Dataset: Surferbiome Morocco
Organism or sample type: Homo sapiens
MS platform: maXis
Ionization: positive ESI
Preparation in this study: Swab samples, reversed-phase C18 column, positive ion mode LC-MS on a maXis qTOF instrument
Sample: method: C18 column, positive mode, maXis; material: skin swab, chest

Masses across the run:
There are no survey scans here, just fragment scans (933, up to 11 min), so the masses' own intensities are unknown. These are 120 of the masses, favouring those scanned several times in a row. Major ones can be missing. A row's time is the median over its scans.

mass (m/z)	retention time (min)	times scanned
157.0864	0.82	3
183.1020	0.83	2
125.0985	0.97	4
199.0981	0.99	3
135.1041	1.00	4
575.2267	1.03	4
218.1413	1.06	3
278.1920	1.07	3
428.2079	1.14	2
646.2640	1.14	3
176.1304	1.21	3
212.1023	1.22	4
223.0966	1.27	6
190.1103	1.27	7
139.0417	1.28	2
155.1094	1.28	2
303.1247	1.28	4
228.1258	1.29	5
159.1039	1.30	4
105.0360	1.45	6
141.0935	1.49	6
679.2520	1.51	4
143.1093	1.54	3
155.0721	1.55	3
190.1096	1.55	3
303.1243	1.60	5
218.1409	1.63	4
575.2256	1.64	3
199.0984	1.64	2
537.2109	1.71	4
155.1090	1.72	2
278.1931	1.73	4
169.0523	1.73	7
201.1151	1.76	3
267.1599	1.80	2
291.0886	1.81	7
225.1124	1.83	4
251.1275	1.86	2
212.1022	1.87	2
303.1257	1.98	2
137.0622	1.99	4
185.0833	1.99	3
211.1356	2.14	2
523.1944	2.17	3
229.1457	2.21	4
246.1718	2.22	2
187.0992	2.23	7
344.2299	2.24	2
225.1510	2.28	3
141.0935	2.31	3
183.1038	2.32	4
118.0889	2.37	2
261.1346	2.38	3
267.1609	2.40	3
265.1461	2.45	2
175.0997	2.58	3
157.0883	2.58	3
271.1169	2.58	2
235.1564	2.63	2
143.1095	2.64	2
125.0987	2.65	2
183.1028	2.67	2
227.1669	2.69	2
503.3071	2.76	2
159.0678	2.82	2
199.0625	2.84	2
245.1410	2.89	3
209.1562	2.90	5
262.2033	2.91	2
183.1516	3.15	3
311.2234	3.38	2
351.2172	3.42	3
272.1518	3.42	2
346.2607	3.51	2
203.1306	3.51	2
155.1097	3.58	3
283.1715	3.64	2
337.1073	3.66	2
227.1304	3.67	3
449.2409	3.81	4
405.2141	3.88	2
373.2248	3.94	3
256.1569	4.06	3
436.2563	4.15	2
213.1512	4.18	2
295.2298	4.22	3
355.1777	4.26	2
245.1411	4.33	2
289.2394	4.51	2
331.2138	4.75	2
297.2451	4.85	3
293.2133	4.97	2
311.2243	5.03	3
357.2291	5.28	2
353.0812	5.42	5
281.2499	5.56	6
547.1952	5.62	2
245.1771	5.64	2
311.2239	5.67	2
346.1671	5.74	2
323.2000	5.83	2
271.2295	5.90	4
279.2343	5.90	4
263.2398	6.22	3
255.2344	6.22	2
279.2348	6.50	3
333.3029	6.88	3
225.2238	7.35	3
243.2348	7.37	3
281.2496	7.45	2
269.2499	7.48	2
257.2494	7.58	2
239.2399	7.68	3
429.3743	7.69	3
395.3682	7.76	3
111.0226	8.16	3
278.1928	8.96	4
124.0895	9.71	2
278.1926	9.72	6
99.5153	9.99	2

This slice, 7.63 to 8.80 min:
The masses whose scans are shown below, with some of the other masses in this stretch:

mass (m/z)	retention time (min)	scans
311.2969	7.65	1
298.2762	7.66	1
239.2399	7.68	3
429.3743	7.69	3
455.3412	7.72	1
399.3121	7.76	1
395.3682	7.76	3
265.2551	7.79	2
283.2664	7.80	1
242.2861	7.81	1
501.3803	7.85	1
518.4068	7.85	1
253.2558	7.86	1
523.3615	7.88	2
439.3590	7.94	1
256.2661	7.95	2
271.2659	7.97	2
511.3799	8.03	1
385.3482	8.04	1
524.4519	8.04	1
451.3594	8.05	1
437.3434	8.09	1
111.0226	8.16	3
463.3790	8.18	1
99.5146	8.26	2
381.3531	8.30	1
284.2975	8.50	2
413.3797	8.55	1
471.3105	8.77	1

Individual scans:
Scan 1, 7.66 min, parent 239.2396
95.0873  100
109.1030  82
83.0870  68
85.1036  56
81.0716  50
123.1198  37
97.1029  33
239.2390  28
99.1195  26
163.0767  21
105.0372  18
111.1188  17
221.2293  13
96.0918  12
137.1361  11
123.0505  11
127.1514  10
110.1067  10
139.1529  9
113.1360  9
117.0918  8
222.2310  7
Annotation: Ion formula C16H31O+; adduct and structure open.
Assigned peaks: 81.0716 C6H9+; 83.0870 C6H11+; 85.1036 C6H13+; 95.0873 C7H11+; 97.1029 C7H13+; 109.1030 C8H13+; 111.1188 C8H15+; 221.2293 C16H29+ (loss of H2O); 239.2390 C16H31O+ precursor

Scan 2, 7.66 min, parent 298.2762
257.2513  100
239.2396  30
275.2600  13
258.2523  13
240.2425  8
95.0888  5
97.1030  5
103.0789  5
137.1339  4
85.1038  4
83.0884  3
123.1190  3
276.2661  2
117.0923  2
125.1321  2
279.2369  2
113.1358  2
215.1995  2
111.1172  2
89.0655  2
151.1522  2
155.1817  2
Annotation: Ion formula C18H36NO2+; adduct and structure open.
Assigned peaks: 97.1030 C7H13+; 137.1339 C10H17+; 239.2396 C16H31O+ (loss of C2H5NO); 257.2513 C16H33O2+ (loss of C2H3N)

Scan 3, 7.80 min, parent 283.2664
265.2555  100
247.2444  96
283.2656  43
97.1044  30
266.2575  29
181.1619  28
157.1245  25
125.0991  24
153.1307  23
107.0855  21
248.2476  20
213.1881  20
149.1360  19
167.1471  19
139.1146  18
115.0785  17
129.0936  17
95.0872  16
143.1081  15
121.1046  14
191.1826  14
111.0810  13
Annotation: Ion formula C18H35O2+; adduct and structure open.
Assigned peaks: 95.0872 C7H11+; 107.0855 C8H11+; 111.0810 C7H11O+; 129.0936 C7H13O2+; 139.1146 C9H15O+; 143.1081 C8H15O2+; 157.1245 C9H17O2+; 181.1619 C12H21O+; 213.1881 C13H25O2+ (loss of C5H10); 247.2444 C18H31+ (loss of 2 H2O); 265.2555 C18H33O+ (loss of H2O); 283.2656 C18H35O2+ precursor

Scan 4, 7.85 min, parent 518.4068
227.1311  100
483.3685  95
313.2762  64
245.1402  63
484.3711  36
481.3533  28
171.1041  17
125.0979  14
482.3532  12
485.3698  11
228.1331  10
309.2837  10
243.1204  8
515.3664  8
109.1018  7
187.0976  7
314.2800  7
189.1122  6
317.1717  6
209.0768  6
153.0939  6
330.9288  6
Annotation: Ion formula C28H56NO7+; adduct and structure open.
Assigned peaks: 109.1018 C8H13+; 125.0979 C8H13O+; 153.0939 C9H13O2+; 171.1041 C9H15O3+; 187.0976 C9H15O4+; 189.1122 C9H17O4+; 227.1311 C12H19O4+; 245.1402 C12H21O5+; 309.2837 C20H37O2+; 313.2762 C19H37O3+; 483.3685 C28H51O6+ (loss of H2O + NH3)

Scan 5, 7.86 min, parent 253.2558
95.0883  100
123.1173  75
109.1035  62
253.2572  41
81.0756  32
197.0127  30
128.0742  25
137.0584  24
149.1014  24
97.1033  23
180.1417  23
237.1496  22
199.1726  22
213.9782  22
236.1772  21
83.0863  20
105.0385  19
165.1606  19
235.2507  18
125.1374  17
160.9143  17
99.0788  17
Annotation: Ion formula probably C17H33O+. This scan alone may not settle the call. Some main peaks are unassigned, so the spectrum may be mixed.

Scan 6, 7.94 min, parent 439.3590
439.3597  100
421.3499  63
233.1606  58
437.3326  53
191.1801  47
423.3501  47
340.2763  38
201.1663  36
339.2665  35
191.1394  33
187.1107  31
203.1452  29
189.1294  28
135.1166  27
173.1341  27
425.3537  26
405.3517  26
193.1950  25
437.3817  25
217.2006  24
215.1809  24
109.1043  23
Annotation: Ion formula probably C30H47O2+.

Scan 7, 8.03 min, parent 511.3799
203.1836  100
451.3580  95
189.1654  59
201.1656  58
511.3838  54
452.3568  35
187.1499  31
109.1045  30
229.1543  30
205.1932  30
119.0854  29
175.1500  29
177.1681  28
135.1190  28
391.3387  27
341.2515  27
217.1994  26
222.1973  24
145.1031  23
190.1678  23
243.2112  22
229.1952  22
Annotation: Ion formula C33H51O4+; adduct and structure open. Class: Prenol lipids.
Assigned peaks: 119.0854 C9H11+; 135.1190 C10H15+; 145.1031 C11H13+; 175.1500 C13H19+; 187.1499 C14H19+; 189.1654 C14H21+; 201.1656 C15H21+; 229.1952 C17H25+; 243.2112 C18H27+; 341.2515 C23H33O2+; 391.3387 C29H43+; 451.3580 C31H47O2+ (loss of C2H4O2); 511.3838 C33H51O4+ precursor

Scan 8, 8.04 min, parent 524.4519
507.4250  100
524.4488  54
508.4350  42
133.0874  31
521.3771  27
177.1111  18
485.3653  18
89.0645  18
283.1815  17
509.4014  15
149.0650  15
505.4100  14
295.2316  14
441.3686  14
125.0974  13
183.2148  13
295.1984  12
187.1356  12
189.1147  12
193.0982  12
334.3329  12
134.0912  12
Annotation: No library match. No confident formula. Precursor loses NH3 to 507.4250.

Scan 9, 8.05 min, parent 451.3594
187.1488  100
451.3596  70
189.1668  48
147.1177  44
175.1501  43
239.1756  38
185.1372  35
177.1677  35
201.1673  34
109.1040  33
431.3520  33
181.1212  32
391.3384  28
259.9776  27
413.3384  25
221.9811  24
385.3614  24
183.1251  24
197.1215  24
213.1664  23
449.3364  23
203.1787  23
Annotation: Ion formula probably C31H47O2+.

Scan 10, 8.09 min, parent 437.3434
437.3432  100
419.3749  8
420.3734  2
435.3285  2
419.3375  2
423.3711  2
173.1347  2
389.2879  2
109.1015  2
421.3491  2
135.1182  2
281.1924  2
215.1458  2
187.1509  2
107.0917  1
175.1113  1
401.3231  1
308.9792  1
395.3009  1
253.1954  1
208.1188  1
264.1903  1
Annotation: Ion formula probably C30H45O2+.

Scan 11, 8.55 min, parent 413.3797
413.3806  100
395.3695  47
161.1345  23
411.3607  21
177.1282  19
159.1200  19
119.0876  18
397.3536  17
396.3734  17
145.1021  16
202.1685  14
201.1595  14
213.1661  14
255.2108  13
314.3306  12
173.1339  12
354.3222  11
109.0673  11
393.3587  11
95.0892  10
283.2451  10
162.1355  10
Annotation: Ion formula C29H49O+; adduct and structure open.

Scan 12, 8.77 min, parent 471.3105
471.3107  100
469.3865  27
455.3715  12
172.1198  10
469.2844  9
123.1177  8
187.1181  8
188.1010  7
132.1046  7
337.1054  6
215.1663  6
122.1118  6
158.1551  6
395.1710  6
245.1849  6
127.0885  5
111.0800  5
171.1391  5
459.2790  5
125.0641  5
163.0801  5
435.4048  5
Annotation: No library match. No confident formula. Fragments with one fitting formula: 132.1046 C6H14NO2+.

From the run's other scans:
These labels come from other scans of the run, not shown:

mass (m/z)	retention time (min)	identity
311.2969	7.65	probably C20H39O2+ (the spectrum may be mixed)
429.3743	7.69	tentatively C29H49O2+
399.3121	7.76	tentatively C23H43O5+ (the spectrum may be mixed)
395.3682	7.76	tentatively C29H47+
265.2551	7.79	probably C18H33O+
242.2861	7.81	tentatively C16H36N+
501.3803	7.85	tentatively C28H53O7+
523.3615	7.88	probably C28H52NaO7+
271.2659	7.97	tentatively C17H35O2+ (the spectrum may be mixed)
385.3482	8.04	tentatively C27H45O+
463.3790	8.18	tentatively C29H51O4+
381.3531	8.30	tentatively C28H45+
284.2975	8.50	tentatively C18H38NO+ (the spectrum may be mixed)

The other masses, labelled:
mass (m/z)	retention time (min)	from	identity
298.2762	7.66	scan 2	C18H36NO2+
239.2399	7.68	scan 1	C16H31O+
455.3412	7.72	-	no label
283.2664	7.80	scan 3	C18H35O2+
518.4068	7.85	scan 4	C28H56NO7+
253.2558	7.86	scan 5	tentatively C17H33O+ (the spectrum may be mixed)
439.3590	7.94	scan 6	tentatively C30H47O2+
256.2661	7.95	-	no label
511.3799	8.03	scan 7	C33H51O4+
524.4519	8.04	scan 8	no label
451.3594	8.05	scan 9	tentatively C31H47O2+
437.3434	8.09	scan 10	tentatively C30H45O2+
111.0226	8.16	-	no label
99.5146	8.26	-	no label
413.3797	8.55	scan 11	probably C29H49O+
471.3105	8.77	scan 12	no label